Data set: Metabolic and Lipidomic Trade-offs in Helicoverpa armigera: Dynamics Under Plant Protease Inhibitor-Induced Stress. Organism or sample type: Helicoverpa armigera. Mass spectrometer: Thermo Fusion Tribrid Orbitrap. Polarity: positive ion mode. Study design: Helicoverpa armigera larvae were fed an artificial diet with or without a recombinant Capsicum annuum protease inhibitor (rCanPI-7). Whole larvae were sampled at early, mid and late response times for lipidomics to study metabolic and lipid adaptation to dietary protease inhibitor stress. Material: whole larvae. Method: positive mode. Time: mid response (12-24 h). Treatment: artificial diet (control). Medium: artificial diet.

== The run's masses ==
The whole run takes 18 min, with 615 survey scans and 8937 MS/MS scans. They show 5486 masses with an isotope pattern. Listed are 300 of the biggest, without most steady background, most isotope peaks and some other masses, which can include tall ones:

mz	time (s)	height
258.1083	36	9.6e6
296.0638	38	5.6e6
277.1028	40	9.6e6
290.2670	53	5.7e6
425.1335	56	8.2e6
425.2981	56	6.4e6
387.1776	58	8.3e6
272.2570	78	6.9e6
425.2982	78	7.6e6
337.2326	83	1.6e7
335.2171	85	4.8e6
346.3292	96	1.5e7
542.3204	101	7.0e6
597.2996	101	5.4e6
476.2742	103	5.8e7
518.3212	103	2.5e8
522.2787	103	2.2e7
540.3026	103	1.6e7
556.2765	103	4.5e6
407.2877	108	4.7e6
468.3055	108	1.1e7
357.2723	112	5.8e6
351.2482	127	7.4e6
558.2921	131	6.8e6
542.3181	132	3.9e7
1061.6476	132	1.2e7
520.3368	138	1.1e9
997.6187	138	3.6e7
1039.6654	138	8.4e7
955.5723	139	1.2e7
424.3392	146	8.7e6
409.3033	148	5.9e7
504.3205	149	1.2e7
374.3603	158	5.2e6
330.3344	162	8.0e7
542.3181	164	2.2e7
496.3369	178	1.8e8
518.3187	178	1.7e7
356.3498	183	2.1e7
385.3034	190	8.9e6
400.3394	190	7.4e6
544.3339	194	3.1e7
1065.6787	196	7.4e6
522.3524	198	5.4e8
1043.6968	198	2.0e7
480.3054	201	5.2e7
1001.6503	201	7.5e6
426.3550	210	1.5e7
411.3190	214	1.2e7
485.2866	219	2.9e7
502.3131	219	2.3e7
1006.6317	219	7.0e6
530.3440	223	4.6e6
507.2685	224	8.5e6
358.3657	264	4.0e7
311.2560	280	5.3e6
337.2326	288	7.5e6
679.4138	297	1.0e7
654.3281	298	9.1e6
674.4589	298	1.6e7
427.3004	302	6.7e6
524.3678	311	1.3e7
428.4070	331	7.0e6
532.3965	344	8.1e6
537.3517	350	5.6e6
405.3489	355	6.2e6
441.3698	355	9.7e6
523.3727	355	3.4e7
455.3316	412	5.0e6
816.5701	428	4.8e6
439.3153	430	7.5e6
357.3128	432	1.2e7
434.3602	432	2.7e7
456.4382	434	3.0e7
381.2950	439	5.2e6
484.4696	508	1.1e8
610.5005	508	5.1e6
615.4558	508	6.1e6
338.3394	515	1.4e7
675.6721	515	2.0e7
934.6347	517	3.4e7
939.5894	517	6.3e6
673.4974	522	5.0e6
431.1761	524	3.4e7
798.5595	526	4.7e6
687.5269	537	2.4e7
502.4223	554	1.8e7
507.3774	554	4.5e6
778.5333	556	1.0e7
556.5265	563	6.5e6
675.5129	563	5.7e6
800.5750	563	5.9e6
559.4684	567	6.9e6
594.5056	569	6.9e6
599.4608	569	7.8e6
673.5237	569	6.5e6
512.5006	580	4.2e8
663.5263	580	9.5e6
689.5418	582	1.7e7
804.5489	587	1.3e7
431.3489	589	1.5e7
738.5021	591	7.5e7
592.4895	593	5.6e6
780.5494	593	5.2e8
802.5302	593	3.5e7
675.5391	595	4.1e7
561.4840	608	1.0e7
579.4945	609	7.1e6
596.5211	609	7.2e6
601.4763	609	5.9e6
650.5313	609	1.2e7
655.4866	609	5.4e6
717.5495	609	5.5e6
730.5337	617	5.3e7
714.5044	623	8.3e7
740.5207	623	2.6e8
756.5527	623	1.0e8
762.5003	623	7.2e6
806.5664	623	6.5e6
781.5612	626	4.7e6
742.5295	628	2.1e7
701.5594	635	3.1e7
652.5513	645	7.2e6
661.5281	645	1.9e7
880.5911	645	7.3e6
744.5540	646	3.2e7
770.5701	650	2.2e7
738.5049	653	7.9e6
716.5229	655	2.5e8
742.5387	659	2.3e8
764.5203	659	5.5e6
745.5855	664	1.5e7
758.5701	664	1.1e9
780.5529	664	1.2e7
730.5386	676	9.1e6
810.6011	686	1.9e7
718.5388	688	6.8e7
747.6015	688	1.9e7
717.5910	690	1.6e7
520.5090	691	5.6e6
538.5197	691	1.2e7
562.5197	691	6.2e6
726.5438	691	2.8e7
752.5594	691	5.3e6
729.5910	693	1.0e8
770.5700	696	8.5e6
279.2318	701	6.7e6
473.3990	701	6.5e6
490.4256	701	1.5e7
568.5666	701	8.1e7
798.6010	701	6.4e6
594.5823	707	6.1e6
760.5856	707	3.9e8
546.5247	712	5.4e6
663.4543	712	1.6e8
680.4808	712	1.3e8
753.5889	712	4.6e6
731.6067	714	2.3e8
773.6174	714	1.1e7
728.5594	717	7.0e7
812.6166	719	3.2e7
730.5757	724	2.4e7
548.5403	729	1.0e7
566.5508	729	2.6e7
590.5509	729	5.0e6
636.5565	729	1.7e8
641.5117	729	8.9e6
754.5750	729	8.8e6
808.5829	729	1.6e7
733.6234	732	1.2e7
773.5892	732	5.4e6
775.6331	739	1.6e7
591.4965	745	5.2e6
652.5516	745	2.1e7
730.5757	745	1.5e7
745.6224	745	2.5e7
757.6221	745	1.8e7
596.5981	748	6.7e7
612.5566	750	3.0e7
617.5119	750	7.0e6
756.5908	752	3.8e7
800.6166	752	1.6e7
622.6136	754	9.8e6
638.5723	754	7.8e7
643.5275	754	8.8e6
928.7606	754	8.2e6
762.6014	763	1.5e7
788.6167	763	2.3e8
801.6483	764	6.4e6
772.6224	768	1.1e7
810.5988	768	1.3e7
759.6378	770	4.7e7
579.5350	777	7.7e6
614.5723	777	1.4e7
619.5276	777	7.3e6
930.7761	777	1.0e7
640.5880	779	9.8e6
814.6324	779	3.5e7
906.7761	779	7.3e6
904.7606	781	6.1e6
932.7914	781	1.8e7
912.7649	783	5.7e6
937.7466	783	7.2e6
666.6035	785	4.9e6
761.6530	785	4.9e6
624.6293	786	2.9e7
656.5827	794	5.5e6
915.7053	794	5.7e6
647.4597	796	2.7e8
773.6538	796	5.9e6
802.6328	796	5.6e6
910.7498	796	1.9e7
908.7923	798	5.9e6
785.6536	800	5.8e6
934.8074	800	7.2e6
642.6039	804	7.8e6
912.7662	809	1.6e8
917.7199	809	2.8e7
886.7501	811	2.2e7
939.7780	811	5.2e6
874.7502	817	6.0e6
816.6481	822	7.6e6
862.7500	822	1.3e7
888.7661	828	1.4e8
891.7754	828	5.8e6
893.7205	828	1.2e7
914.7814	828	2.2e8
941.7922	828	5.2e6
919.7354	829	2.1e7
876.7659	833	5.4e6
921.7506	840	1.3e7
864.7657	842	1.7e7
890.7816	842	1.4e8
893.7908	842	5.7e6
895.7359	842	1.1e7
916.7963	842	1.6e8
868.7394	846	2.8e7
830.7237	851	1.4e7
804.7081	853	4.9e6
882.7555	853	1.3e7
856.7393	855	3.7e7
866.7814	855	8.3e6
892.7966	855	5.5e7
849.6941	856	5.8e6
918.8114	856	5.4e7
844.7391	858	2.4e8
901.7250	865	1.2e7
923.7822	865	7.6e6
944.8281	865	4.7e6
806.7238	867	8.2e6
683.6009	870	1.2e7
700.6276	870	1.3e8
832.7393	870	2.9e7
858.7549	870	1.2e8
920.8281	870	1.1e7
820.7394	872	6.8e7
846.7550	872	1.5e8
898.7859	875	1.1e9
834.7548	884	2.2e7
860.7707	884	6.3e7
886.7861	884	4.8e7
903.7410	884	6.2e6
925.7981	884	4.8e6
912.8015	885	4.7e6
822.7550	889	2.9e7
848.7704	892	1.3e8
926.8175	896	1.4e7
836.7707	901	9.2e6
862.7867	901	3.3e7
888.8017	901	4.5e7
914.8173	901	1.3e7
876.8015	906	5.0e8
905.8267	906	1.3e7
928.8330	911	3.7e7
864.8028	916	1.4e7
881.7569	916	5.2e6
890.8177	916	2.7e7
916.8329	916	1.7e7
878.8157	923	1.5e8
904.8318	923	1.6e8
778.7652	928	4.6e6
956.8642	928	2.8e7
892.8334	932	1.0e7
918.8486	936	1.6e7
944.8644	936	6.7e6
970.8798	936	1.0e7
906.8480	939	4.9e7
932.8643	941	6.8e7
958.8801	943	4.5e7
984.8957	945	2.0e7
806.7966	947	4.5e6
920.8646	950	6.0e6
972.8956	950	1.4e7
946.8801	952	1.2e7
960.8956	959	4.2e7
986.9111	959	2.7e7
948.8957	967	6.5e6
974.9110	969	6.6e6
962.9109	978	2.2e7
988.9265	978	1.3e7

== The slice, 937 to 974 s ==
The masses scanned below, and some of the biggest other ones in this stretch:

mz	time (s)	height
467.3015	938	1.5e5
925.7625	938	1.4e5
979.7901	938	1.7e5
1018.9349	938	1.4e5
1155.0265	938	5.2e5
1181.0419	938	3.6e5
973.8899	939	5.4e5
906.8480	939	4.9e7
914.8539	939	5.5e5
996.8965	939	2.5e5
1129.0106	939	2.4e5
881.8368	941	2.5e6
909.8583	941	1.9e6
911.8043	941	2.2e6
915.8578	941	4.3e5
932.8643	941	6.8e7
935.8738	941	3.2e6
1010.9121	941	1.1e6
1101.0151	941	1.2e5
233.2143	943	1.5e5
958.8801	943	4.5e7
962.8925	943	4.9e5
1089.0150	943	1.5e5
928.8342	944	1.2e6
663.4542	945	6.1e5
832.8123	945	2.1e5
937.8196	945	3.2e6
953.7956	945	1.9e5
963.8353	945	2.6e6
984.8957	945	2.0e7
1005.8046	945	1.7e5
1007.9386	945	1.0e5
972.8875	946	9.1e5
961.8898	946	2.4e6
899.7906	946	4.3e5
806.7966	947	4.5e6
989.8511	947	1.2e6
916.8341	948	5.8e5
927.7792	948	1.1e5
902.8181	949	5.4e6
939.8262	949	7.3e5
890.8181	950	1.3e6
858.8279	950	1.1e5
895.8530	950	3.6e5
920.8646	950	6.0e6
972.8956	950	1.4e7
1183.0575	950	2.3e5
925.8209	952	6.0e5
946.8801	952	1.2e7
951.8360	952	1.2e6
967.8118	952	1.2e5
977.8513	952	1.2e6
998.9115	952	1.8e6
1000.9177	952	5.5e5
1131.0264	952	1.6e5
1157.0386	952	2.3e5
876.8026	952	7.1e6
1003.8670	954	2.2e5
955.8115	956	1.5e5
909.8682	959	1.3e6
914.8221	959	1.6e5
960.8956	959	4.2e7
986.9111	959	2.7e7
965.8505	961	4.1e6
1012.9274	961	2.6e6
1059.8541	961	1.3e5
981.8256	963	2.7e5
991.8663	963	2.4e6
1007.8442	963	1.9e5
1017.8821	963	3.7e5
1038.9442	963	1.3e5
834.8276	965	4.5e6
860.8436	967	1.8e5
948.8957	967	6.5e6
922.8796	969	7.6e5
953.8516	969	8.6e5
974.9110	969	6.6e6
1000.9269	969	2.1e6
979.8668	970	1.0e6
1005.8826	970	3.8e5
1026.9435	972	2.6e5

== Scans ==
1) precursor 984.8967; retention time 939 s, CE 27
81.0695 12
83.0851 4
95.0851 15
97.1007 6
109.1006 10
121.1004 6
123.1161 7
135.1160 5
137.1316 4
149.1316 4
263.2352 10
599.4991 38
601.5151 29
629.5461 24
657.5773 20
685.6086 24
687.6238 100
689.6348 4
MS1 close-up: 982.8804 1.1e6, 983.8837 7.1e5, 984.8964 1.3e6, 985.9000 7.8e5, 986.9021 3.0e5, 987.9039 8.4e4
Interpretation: Lipid: TG 60:4 (C63H114O6, [M+NH4]+).
Assigned peaks: 687.6238: C45H83O4+ | 685.6086: C45H81O4+ | 657.5773: C43H77O4+ | 629.5461: C41H73O4+ | 601.5151: C39H69O4+ | 599.4991: C39H67O4+ | 263.2352: C18H31O+ | 135.1160: C10H15+ | 123.1161: C9H15+ | 121.1004: C9H13+ | 109.1006: C8H13+ | 97.1007: C7H13+ | 95.0851: C7H11+ | 83.0851: C6H11+ | 81.0695: C6H9+

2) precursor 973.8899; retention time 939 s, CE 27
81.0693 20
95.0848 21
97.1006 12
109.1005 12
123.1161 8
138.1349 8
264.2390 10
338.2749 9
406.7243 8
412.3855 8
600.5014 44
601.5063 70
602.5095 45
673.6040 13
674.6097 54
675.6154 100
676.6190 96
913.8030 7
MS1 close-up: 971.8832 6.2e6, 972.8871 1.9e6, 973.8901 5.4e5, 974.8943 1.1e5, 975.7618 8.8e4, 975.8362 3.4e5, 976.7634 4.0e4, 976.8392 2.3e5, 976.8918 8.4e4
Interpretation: Ion formula C61H117N2O6+; adduct and structure open. Another ion of the same compound would help confirm this.
Assigned peaks: 676.6190: C43H82NO4+ | 675.6154: C43H81NO4+• | 674.6097: C43H80NO4+ | 602.5095: C38H68NO4+ | 601.5063: C38H67NO4+• | 123.1161: C9H15+ | 109.1005: C8H13+ | 97.1006: C7H13+ | 95.0848: C7H11+ | 81.0693: C6H9+

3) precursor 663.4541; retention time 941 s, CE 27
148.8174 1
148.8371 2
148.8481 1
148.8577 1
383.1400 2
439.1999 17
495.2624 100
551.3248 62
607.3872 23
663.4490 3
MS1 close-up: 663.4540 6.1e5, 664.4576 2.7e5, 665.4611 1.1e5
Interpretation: Neutral formula C42H63O4P ([M+H]+); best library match Tris(2,4-di-tert-butylphenyl)phosphate, SMILES CC(C)(C)c1cc(C(C)(C)C)ccc1OP(=O)(Oc1ccc(C(C)(C)C)cc1C(C)(C)C)Oc1ccc(C(C)(C)C)cc1C(C)(C)C. Compound class: Organic acids and derivatives > Organic phosphoric acids and derivatives.
Assigned peaks: 663.4490: C42H64O4P+ precursor | 607.3872: C38H56O4P+ (loss of C4H8) | 551.3248: C34H48O4P+ | 495.2624: C30H40O4P+ | 439.1999: C26H32O4P+ | 383.1400: C22H24O4P+

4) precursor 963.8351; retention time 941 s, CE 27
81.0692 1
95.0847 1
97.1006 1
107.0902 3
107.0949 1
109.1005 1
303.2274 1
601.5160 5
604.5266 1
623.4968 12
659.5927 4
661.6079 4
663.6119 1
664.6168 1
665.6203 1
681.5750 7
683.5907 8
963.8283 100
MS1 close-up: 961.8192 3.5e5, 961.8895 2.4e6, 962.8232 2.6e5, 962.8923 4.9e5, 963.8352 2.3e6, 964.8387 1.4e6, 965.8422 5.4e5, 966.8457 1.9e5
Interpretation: C61H112NaO6+; most likely C61H112O6 as [M+Na]+. No structure assigned. Likely class: Glycerolipids.
Assigned peaks: 963.8283: C61H112NaO6+ precursor | 623.4968: C39H68NaO4+ | 303.2274: C18H32NaO2+ | 109.1005: C8H13+ | 97.1006: C7H13+ | 95.0847: C7H11+ | 81.0692: C6H9+

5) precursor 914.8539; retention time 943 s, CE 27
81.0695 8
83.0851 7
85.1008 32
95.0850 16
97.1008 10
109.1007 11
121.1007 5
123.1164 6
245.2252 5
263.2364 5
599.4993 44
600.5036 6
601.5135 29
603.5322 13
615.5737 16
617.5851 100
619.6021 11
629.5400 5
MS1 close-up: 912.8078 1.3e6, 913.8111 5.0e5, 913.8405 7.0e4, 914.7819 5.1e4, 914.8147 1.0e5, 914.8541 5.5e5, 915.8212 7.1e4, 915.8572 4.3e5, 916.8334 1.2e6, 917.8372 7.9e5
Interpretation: Tentative composition C59H112NO5+.
Assigned peaks: 619.6021: C41H79O3+ | 617.5851: C41H77O3+ | 603.5322: C39H71O4+ | 601.5135: C39H69O4+ | 263.2364: C18H31O+ | 245.2252: C18H29+ | 123.1164: C9H15+ | 121.1007: C9H13+ | 109.1007: C8H13+ | 97.1008: C7H13+ | 95.0850: C7H11+ | 85.1008: C6H13+ | 83.0851: C6H11+ | 81.0695: C6H9+

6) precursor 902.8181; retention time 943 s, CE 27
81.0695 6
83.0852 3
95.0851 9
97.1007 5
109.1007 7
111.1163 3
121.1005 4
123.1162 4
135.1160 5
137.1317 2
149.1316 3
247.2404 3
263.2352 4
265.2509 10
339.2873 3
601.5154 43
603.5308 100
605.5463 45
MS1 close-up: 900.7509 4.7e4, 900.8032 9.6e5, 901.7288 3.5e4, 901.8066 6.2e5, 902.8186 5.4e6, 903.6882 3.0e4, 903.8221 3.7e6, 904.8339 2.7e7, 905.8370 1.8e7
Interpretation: C57H108NO6+; most likely C57H104O6 as [M+NH4]+. No structure assigned. Likely class: Glycerolipids.
Assigned peaks: 605.5463: C39H73O4+ | 603.5308: C39H71O4+ | 601.5154: C39H69O4+ | 265.2509: C18H33O+ | 135.1160: C10H15+ | 123.1162: C9H15+ | 121.1005: C9H13+ | 109.1007: C8H13+ | 97.1007: C7H13+ | 95.0851: C7H11+ | 81.0695: C6H9+

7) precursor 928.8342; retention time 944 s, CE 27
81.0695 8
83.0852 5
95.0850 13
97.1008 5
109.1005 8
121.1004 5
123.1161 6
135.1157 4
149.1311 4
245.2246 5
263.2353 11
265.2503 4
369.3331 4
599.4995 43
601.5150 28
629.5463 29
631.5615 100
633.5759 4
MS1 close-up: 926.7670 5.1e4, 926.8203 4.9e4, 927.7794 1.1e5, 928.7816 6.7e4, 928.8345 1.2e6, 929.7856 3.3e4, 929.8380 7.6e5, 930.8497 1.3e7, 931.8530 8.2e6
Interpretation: Tentative composition C59H110NO6+.
Assigned peaks: 633.5759: C41H77O4+ | 631.5615: C41H75O4+ | 629.5463: C41H73O4+ | 601.5150: C39H69O4+ | 599.4995: C39H67O4+ | 265.2503: C18H33O+ | 263.2353: C18H31O+ | 245.2246: C18H29+ | 135.1157: C10H15+ | 123.1161: C9H15+ | 121.1004: C9H13+ | 109.1005: C8H13+ | 97.1008: C7H13+ | 95.0850: C7H11+ | 83.0852: C6H11+ | 81.0695: C6H9+

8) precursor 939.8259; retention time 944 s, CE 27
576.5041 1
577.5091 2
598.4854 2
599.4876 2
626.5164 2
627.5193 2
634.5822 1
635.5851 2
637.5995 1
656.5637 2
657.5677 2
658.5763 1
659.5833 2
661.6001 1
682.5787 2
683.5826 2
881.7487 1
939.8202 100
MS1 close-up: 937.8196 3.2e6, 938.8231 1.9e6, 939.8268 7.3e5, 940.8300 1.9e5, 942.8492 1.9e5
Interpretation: Tentative composition C59H110NaO6+. The selected precursor is its M+2 isotope peak.

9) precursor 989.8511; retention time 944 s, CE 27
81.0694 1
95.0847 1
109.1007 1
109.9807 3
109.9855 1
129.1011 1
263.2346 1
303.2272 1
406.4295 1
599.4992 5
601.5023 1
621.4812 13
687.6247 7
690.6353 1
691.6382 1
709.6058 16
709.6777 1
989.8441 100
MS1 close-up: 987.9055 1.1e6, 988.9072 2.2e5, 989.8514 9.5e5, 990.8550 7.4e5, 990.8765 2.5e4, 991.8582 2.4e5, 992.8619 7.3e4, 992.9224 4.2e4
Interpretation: Elutes with scan 1, and together they fit one molecule, C63H114O6, as [M+NH4]+ there and [M+Na]+ here. The ion is then C63H114NaO6+.
Assigned peaks: 989.8441: C63H114NaO6+ precursor | 691.6382: C48H83O2+ | 621.4812: C39H66NaO4+ | 303.2272: C18H32NaO2+ | 95.0847: C7H11+ | 81.0694: C6H9+

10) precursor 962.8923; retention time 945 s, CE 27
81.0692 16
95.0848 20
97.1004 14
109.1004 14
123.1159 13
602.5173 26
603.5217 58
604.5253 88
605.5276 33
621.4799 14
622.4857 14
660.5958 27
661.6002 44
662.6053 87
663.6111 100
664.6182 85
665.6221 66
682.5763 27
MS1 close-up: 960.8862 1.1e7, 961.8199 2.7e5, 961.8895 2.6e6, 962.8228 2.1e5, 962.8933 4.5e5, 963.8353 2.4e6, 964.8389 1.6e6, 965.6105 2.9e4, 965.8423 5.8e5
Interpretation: Tentative composition C61H118NO6+. The selected precursor is its M+2 isotope peak.

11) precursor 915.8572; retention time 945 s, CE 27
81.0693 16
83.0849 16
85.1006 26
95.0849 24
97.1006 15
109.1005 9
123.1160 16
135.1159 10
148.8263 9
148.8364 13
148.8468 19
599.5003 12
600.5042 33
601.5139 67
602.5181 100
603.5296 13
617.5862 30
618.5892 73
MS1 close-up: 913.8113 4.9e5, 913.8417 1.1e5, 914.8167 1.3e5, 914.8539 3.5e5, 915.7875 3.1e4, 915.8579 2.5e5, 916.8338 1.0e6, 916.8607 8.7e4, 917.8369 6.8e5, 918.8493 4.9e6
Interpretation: Tentative composition C59H112NO5+. The selected precursor is its M+1 isotope peak.

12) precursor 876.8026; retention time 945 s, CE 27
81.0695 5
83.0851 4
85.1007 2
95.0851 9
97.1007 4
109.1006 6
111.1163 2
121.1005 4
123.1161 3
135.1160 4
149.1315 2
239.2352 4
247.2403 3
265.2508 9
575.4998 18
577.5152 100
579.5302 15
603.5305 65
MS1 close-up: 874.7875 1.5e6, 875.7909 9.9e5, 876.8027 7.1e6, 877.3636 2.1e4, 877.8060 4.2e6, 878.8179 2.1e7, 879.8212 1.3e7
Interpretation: Level 3: TG 52:2 | C55H102O6 | [M+NH4]+.
Assigned peaks: 603.5305: C39H71O4+ | 579.5302: C37H71O4+ | 577.5152: C37H69O4+ | 575.4998: C37H67O4+ | 265.2508: C18H33O+ | 239.2352: C16H31O+ | 109.1006: C8H13+ | 97.1007: C7H13+ | 95.0851: C7H11+ | 83.0851: C6H11+ | 81.0695: C6H9+

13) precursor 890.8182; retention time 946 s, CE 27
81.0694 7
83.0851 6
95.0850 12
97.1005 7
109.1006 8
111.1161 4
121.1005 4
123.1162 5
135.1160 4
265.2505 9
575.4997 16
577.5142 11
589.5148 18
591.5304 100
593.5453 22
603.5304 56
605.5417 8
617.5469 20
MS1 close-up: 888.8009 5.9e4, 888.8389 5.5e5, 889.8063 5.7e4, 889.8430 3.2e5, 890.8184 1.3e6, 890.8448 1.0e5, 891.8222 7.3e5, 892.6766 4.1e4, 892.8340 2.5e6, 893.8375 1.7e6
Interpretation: Level 3: TG 53:2 | C56H104O6 | [M+NH4]+.
Assigned peaks: 617.5469: C40H73O4+ | 603.5304: C39H71O4+ | 593.5453: C38H73O4+ | 591.5304: C38H71O4+ | 589.5148: C38H69O4+ | 577.5142: C37H69O4+ | 575.4997: C37H67O4+ | 265.2505: C18H33O+ | 123.1162: C9H15+ | 121.1005: C9H13+ | 109.1006: C8H13+ | 97.1005: C7H13+ | 95.0850: C7H11+ | 83.0851: C6H11+ | 81.0694: C6H9+

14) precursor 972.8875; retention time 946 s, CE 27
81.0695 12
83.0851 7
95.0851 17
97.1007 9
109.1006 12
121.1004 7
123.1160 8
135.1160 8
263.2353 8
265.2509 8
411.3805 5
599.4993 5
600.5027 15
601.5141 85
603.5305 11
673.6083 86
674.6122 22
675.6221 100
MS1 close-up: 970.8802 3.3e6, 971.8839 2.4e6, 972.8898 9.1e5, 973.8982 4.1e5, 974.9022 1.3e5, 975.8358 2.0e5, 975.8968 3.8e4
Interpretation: C62H118NO6+; most likely C62H114O6 as [M+NH4]+. No structure assigned. Likely class: Glycerolipids.
Assigned peaks: 675.6221: C44H83O4+ | 673.6083: C44H81O4+ | 603.5305: C39H71O4+ | 601.5141: C39H69O4+ | 411.3805: C26H51O3+ | 265.2509: C18H33O+ | 263.2353: C18H31O+ | 135.1160: C10H15+ | 123.1160: C9H15+ | 121.1004: C9H13+ | 109.1006: C8H13+ | 97.1007: C7H13+ | 95.0851: C7H11+ | 83.0851: C6H11+ | 81.0695: C6H9+

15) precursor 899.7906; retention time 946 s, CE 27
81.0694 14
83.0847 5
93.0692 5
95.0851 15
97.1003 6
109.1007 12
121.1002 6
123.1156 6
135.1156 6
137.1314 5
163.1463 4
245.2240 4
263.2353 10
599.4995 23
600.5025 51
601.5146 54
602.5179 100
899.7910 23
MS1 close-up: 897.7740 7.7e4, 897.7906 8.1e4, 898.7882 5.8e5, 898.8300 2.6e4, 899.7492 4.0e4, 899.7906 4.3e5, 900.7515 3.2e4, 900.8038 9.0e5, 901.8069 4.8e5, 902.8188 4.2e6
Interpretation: Ion formula C57H104NO6+; adduct and structure open. The selected precursor is its M+1 isotope peak.

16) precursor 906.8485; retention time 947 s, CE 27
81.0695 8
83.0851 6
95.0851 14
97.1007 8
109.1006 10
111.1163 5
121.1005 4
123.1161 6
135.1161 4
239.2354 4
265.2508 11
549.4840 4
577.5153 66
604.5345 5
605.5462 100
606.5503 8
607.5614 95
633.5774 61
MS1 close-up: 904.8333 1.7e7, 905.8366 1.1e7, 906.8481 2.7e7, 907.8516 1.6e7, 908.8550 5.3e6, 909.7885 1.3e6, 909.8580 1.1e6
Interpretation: Lipid: TG 54:1 (C57H108O6, [M+NH4]+).
Assigned peaks: 633.5774: C41H77O4+ | 607.5614: C39H75O4+ | 605.5462: C39H73O4+ | 577.5153: C37H69O4+ | 549.4840: C35H65O4+ | 265.2508: C18H33O+ | 239.2354: C16H31O+ | 135.1161: C10H15+ | 123.1161: C9H15+ | 111.1163: C8H15+ | 109.1006: C8H13+ | 97.1007: C7H13+ | 95.0851: C7H11+ | 83.0851: C6H11+ | 81.0695: C6H9+

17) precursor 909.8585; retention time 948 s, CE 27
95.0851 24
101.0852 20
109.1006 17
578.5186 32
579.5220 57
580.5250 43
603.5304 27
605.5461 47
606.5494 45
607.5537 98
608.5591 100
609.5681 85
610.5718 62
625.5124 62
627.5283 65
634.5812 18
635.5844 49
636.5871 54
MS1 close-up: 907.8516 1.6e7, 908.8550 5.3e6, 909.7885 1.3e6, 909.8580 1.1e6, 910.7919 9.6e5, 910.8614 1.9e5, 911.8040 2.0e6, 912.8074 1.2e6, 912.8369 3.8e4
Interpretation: Ion formula C56H113N2O6+; adduct and structure open. Another ion of the same compound would help confirm this.
Assigned peaks: 636.5871: C40H78NO4+ | 627.5283: C36H71N2O6+ | 610.5718: C38H76NO4+ | 608.5591: C38H74NO4+ | 605.5461: C34H73N2O6+ | 603.5304: C34H71N2O6+ | 580.5250: C36H70NO4+ | 109.1006: C8H13+ | 95.0851: C7H11+

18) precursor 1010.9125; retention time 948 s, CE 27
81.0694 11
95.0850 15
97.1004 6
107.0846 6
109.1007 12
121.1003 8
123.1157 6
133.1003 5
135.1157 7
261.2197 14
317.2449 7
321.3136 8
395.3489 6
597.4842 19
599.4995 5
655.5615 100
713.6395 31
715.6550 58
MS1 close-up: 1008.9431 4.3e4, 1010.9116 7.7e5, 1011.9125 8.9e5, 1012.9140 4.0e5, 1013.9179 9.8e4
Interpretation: Lipid: TG 62:5 (C65H116O6, [M+NH4]+).
Assigned peaks: 715.6550: C47H87O4+ | 713.6395: C47H85O4+ | 655.5615: C43H75O4+ | 599.4995: C39H67O4+ | 597.4842: C39H65O4+ | 395.3489: C25H47O3+ | 321.3136: C22H41O+ | 317.2449: C21H33O2+ | 261.2197: C18H29O+ | 135.1157: C10H15+ | 133.1003: C10H13+ | 123.1157: C9H15+ | 121.1003: C9H13+ | 109.1007: C8H13+ | 107.0846: C8H11+ | 97.1004: C7H13+ | 95.0850: C7H11+ | 81.0694: C6H9+

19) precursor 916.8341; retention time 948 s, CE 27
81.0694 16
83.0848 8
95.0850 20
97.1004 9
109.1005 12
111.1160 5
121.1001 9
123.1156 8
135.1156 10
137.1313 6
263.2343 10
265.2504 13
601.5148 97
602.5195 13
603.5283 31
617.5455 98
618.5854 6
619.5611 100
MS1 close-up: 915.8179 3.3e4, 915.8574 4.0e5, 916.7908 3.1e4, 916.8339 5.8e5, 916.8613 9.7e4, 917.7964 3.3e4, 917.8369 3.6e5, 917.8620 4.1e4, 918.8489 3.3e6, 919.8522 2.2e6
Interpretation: triacylglycerol; TG 55:3; C58H106O6; [M+NH4]+.
Assigned peaks: 619.5611: C40H75O4+ | 617.5455: C40H73O4+ | 603.5283: C39H71O4+ | 601.5148: C39H69O4+ | 265.2504: C18H33O+ | 263.2343: C18H31O+ | 137.1313: C10H17+ | 135.1156: C10H15+ | 123.1156: C9H15+ | 121.1001: C9H13+ | 111.1160: C8H15+ | 109.1005: C8H13+ | 97.1004: C7H13+ | 95.0850: C7H11+ | 83.0848: C6H11+ | 81.0694: C6H9+

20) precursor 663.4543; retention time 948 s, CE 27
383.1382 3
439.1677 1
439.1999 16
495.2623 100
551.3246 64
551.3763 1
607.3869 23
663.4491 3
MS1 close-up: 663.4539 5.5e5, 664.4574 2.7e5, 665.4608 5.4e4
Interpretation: Level 2: Tris(2,4-di-tert-butylphenyl)phosphate | C42H63O4P | [M+H]+ | CC(C)(C)c1ccc(OP(=O)(Oc2ccc(C(C)(C)C)cc2C(C)(C)C)Oc2ccc(C(C)(C)C)cc2C(C)(C)C)c(C(C)(C)C)c1. (Organic acids and derivatives / Organic phosphoric acids and derivatives).
Assigned peaks: 663.4491: C42H64O4P+ precursor | 607.3869: C38H56O4P+ (loss of C4H8) | 551.3246: C34H48O4P+ | 495.2623: C30H40O4P+ | 439.1999: C26H32O4P+ | 383.1382: C22H24O4P+

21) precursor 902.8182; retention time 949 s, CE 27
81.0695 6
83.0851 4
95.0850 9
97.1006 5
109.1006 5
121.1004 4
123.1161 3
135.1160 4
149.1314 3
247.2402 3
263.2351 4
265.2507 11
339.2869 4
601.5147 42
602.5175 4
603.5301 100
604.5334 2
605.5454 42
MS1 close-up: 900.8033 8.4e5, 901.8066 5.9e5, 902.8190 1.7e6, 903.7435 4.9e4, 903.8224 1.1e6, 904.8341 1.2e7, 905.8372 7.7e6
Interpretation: C57H108NO6+; most likely C57H104O6 as [M+NH4]+. No structure assigned. Likely class: Glycerolipids.
Assigned peaks: 605.5454: C39H73O4+ | 603.5301: C39H71O4+ | 601.5147: C39H69O4+ | 265.2507: C18H33O+ | 135.1160: C10H15+ | 121.1004: C9H13+ | 109.1006: C8H13+ | 97.1006: C7H13+ | 95.0850: C7H11+ | 83.0851: C6H11+ | 81.0695: C6H9+

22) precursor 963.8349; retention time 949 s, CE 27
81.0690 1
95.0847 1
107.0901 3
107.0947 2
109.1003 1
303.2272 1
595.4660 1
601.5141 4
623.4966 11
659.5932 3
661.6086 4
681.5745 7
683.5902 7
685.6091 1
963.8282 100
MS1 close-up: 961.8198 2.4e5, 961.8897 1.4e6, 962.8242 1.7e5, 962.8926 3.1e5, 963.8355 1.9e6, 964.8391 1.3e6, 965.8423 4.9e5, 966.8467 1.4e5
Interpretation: C61H112NaO6+; most likely C61H112O6 as [M+Na]+. No structure assigned. Likely class: Glycerolipids.
Assigned peaks: 963.8282: C61H112NaO6+ precursor | 623.4966: C39H68NaO4+ | 595.4660: C37H64NaO4+ | 303.2272: C18H32NaO2+ | 109.1003: C8H13+ | 95.0847: C7H11+ | 81.0690: C6H9+

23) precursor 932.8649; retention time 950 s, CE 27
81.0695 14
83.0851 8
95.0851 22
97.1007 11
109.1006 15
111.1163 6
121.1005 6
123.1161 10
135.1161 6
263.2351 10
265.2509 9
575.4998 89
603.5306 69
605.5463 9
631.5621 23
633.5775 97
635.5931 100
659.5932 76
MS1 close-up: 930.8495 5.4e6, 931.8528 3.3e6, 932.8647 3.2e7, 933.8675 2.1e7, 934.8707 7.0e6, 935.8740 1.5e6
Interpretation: triacylglycerol; TG 56:2; C59H110O6; [M+NH4]+.
Assigned peaks: 659.5932: C43H79O4+ | 635.5931: C41H79O4+ | 633.5775: C41H77O4+ | 631.5621: C41H75O4+ | 605.5463: C39H73O4+ | 603.5306: C39H71O4+ | 575.4998: C37H67O4+ | 265.2509: C18H33O+ | 263.2351: C18H31O+ | 135.1161: C10H15+ | 123.1161: C9H15+ | 121.1005: C9H13+ | 111.1163: C8H15+ | 109.1006: C8H13+ | 97.1007: C7H13+ | 95.0851: C7H11+ | 83.0851: C6H11+ | 81.0695: C6H9+

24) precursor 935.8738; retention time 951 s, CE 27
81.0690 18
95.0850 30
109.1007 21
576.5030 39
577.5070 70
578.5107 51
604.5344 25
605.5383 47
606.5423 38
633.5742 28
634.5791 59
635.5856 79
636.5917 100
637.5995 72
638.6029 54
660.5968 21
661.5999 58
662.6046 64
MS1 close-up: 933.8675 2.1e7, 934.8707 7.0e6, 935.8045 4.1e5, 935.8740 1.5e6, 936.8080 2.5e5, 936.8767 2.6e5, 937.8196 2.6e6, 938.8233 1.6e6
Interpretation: Ion formula C58H115N2O6+; adduct and structure open. Another ion of the same compound would help confirm this.
Assigned peaks: 662.6046: C42H80NO4+ | 661.5999: C42H79NO4+• | 638.6029: C40H80NO4+ | 636.5917: C40H78NO4+ | 606.5423: C38H72NO4+ | 605.5383: C34H73N2O6+ | 578.5107: C36H68NO4+ | 577.5070: C36H67NO4+• | 109.1007: C8H13+ | 95.0850: C7H11+ | 81.0690: C6H9+

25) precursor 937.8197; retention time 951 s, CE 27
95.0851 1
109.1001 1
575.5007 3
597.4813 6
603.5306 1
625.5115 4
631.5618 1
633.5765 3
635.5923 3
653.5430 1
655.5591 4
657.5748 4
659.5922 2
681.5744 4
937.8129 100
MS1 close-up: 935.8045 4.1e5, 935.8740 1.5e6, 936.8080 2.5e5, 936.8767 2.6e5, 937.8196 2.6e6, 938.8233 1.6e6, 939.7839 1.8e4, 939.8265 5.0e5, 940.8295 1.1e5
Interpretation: Comes out with scan 23, and together they fit one molecule, C59H110O6, as [M+NH4]+ there and [M+Na]+ here. The ion is then C59H110NaO6+.
Assigned peaks: 937.8129: C59H110NaO6+ precursor | 681.5744: C43H78NaO4+ | 653.5430: C41H74NaO4+ | 625.5115: C39H70NaO4+ | 597.4813: C37H66NaO4+ | 109.1001: C8H13+ | 95.0851: C7H11+

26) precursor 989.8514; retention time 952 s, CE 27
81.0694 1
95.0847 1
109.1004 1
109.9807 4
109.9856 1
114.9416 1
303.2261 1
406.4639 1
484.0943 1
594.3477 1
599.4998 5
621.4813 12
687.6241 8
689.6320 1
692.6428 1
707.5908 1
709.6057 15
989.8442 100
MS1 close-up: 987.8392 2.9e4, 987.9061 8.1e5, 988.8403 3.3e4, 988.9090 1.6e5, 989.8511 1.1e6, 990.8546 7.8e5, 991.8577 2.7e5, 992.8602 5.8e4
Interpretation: This mass peaks at the same time as that of scan 1, and the two masses fit one molecule, C63H114O6, as [M+NH4]+ there and [M+Na]+ here. So this ion is probably C63H114NaO6+.
Assigned peaks: 989.8442: C63H114NaO6+ precursor | 621.4813: C39H66NaO4+ | 303.2261: C18H32NaO2+ | 109.1004: C8H13+ | 95.0847: C7H11+ | 81.0694: C6H9+

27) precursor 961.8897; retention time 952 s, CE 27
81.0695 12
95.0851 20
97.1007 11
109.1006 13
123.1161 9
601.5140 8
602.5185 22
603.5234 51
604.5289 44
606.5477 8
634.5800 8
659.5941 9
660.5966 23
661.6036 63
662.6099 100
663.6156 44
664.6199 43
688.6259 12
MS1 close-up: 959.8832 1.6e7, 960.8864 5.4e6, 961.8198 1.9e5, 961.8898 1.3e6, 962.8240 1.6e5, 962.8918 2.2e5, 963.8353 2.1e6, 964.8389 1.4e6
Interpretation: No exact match. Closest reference: TG 56:2 ([M+NH4]+ 932.8641), shifted by +29.0265 (+CH3N). Ion C60H117N2O6+, neutral C60H113NO6. Treat the relationship as a lead only.
Assigned peaks: 664.6199: C42H82NO4+ | 604.5289: C38H70NO4+ | 123.1161: C9H15+ | 109.1006: C8H13+ | 97.1007: C7H13+ | 95.0851: C7H11+

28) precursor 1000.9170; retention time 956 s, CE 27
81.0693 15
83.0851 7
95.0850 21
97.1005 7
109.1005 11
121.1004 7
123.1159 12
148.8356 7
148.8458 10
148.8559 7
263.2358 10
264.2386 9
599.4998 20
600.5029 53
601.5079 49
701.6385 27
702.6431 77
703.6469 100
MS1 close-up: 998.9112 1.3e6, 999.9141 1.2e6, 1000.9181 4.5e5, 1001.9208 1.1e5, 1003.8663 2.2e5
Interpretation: Ion formula C64H120NO6+; adduct and structure open. Likely class: Glycerolipids. The selected precursor is its M+2 isotope peak.

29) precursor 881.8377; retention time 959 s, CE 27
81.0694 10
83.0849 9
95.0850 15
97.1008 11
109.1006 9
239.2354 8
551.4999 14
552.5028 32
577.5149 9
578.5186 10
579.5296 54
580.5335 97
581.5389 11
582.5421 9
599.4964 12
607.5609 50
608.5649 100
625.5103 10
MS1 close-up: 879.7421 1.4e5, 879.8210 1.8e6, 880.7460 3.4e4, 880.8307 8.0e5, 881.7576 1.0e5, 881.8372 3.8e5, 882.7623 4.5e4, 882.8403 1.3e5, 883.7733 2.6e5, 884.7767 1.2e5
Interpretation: Fragments with one fitting formula: 109.1006 C8H13+, 97.1008 C7H13+, 95.0850 C7H11+, 83.0849 C6H11+, 81.0694 C6H9+. Formula: undetermined. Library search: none.

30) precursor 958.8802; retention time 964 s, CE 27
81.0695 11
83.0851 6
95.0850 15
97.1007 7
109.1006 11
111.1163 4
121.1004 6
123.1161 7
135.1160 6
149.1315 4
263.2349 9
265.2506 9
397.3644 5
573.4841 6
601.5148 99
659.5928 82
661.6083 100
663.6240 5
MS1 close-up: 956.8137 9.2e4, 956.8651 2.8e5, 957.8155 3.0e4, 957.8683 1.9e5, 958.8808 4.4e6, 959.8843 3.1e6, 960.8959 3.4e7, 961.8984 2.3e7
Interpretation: This mass peaks at the same time as that of scan 4, and the two masses fit one molecule, C61H112O6, as [M+Na]+ there and [M+NH4]+ here. Lipid: TG 58:3 (C61H112O6, [M+NH4]+).
Assigned peaks: 663.6240: C43H83O4+ | 661.6083: C43H81O4+ | 659.5928: C43H79O4+ | 601.5148: C39H69O4+ | 573.4841: C37H65O4+ | 397.3644: C25H49O3+ | 265.2506: C18H33O+ | 263.2349: C18H31O+ | 149.1315: C11H17+ | 135.1160: C10H15+ | 123.1161: C9H15+ | 121.1004: C9H13+ | 111.1163: C8H15+ | 109.1006: C8H13+ | 97.1007: C7H13+ | 95.0850: C7H11+ | 83.0851: C6H11+ | 81.0695: C6H9+

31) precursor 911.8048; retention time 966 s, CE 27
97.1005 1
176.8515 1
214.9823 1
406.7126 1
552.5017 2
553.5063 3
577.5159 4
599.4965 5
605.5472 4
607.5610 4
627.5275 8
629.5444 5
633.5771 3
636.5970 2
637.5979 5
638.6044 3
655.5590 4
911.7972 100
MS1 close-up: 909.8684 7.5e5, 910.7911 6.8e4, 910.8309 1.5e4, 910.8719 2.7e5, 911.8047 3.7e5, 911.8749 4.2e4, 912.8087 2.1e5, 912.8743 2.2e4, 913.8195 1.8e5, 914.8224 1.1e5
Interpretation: This mass peaks at the same time as that of scan 16, and together they fit one molecule, C57H108O6, as [M+NH4]+ there and [M+Na]+ here. The ion is then C57H108NaO6+.
Assigned peaks: 911.7972: C57H108NaO6+ precursor | 655.5590: C41H76NaO4+ | 627.5275: C39H72NaO4+ | 599.4965: C37H68NaO4+ | 97.1005: C7H13+

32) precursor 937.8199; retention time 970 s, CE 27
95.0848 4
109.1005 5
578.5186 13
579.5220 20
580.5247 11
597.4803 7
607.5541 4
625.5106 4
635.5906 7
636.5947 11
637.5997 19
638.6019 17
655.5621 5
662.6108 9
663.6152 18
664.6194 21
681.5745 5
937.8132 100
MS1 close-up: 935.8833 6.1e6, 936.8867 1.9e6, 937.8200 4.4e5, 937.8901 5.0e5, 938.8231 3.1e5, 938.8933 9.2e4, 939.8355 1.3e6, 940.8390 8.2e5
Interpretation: This mass peaks at the same time as that of scan 23, and together they fit one molecule, C59H110O6, as [M+NH4]+ there and [M+Na]+ here. That would make the ion C59H110NaO6+.

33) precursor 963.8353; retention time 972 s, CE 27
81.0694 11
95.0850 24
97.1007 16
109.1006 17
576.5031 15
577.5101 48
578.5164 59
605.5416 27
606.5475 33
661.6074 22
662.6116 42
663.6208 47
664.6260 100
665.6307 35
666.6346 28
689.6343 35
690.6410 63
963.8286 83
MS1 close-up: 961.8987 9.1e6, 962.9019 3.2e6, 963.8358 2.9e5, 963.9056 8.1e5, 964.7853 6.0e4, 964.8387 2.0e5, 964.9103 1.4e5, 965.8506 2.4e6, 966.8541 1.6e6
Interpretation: Elutes with scan 30, and the two masses fit one molecule, C61H112O6, as [M+NH4]+ there and [M+Na]+ here. So this ion is probably C61H112NaO6+.
Assigned peaks: 963.8286: C61H112NaO6+ precursor | 689.6343: C43H86NaO4+ | 605.5416: C37H74NaO4+ | 577.5101: C35H70NaO4+ | 109.1006: C8H13+ | 97.1007: C7H13+ | 95.0850: C7H11+ | 81.0694: C6H9+

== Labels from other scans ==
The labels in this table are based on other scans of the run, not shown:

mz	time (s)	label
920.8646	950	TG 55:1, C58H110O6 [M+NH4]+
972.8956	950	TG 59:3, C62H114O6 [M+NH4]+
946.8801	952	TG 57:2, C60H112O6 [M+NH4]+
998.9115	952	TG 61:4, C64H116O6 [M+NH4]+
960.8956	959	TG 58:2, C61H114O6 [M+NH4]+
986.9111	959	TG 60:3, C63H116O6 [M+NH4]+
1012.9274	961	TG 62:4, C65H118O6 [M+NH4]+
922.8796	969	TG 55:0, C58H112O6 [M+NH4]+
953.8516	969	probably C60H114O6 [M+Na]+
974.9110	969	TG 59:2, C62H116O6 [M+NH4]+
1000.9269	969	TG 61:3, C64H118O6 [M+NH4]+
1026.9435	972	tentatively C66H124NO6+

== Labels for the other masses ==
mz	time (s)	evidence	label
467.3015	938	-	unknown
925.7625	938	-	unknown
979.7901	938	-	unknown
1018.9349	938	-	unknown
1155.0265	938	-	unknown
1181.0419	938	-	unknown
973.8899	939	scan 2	probably C61H117N2O6+
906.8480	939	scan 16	TG 54:1, C57H108O6 [M+NH4]+
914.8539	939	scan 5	tentatively C59H112NO5+
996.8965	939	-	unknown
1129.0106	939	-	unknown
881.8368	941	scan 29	unknown
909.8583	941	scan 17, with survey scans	probably an isotope peak of 906.8480, and not the ion that its scan alone suggests
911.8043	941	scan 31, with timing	probably [M+Na]+ of the molecule that gives 906.8480 (TG 54:1)
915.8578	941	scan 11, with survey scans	probably an isotope peak of 914.8539
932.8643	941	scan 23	TG 56:2, C59H110O6 [M+NH4]+
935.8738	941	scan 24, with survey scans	probably an isotope peak of 932.8643, and not the ion that its scan alone suggests
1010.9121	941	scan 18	TG 62:5, C65H116O6 [M+NH4]+
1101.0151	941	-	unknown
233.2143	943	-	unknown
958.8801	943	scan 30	TG 58:3, C61H112O6 [M+NH4]+
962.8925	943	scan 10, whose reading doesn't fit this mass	unknown
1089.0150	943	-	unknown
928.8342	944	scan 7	tentatively C59H110NO6+
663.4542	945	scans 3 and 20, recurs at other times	putatively Tris(2,4-di-tert-butylphenyl)phosphate, C42H63O4P [M+H]+, usually a lab contaminant (perhaps background, or a peak's tail)
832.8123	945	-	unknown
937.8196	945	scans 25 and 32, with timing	probably [M+Na]+ of the molecule that gives 932.8643 (TG 56:2)
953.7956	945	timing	probably [M+K]+ of the molecule that gives 932.8643 (TG 56:2)
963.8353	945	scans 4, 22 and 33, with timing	probably [M+Na]+ of the molecule that gives 958.8801 (TG 58:3)
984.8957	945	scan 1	TG 60:4, C63H114O6 [M+NH4]+
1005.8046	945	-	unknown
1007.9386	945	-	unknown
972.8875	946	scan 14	probably C62H114O6 [M+NH4]+
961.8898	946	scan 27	probably C60H113NO6 [M+NH4]+
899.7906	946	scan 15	perhaps an isotope peak of C57H104NO6+
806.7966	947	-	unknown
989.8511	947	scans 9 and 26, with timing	probably [M+Na]+ of the molecule that gives 984.8957 (TG 60:4)
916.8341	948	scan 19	TG 55:3, C58H106O6 [M+NH4]+
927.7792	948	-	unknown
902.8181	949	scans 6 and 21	probably C57H104O6 [M+NH4]+
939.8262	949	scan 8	perhaps an isotope peak of C59H110NaO6+
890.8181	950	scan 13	TG 53:2, C56H104O6 [M+NH4]+
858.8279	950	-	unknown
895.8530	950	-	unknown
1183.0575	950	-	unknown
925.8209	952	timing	probably [M+Na]+ of the molecule that gives 920.8646 (TG 55:1)
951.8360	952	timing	probably [M+Na]+ of the molecule that gives 946.8801 (TG 57:2)
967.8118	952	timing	probably [M+K]+ of the molecule that gives 946.8801 (TG 57:2)
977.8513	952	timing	probably [M+Na]+ of the molecule that gives 972.8956 (TG 59:3)
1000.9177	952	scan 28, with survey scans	probably an isotope peak of 998.9115
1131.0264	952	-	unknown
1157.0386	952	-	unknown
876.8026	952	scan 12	TG 52:2, C55H102O6 [M+NH4]+
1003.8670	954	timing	probably [M+Na]+ of the molecule that gives 998.9115 (TG 61:4)
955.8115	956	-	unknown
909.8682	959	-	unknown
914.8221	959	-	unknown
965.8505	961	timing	probably [M+Na]+ of the molecule that gives 960.8956 (TG 58:2)
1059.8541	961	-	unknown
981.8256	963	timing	probably [M+K]+ of the molecule that gives 960.8956 (TG 58:2)
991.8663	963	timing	probably [M+Na]+ of the molecule that gives 986.9111 (TG 60:3)
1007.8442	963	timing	probably [M+K]+ of the molecule that gives 986.9111 (TG 60:3)
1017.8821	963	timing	probably [M+Na]+ of the molecule that gives 1012.9274 (TG 62:4)
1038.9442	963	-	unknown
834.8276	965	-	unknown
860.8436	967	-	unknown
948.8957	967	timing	probably [M+NH4]+ of the molecule that gives 953.8516 (C60H114O6)
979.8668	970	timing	probably [M+Na]+ of the molecule that gives 974.9110 (TG 59:2)
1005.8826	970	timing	probably [M+Na]+ of the molecule that gives 1000.9269 (TG 61:3)

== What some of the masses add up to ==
- At 939 s, 2 masses probably come from one molecule, TG 54:1 (C57H108O6): 906.8480 [M+NH4]+ and 911.8043 [M+Na]+.
- At 941 s, 3 masses probably come from one molecule, TG 56:2 (C59H110O6): 932.8643 [M+NH4]+, 937.8196 [M+Na]+ and 953.7956 [M+K]+.
- At 943 s, 2 masses probably come from one molecule, TG 58:3 (C61H112O6): 958.8801 [M+NH4]+ and 963.8353 [M+Na]+.
- At 945 s, 2 masses probably come from one molecule, TG 60:4 (C63H114O6): 984.8957 [M+NH4]+ and 989.8511 [M+Na]+.
- At 950 s, 2 masses probably come from one molecule, TG 59:3 (C62H114O6): 972.8956 [M+NH4]+ and 977.8513 [M+Na]+.
- At 950 s, 2 masses probably come from one molecule, TG 55:1 (C58H110O6): 920.8646 [M+NH4]+ and 925.8209 [M+Na]+.
- At 952 s, 3 masses probably come from one molecule, TG 57:2 (C60H112O6): 946.8801 [M+NH4]+, 951.8360 [M+Na]+ and 967.8118 [M+K]+.
- At 952 s, 2 masses probably come from one molecule, TG 61:4 (C64H116O6): 998.9115 [M+NH4]+ and 1003.8670 [M+Na]+.
- At 959 s, 3 masses probably come from one molecule, TG 58:2 (C61H114O6): 960.8956 [M+NH4]+, 965.8505 [M+Na]+ and 981.8256 [M+K]+.
- At 959 s, 3 masses probably come from one molecule, TG 60:3 (C63H116O6): 986.9111 [M+NH4]+, 991.8663 [M+Na]+ and 1007.8442 [M+K]+.
- At 961 s, 2 masses probably come from one molecule, TG 62:4 (C65H118O6): 1012.9274 [M+NH4]+ and 1017.8821 [M+Na]+.
- At 969 s, 2 masses probably come from one molecule, TG 59:2 (C62H116O6): 974.9110 [M+NH4]+ and 979.8668 [M+Na]+.
- At 969 s, 2 masses probably come from one molecule, TG 61:3 (C64H118O6): 1000.9269 [M+NH4]+ and 1005.8826 [M+Na]+.
- At 969 s, 2 masses probably come from one molecule, C60H114O6: 953.8516 [M+Na]+ and 948.8957 [M+NH4]+.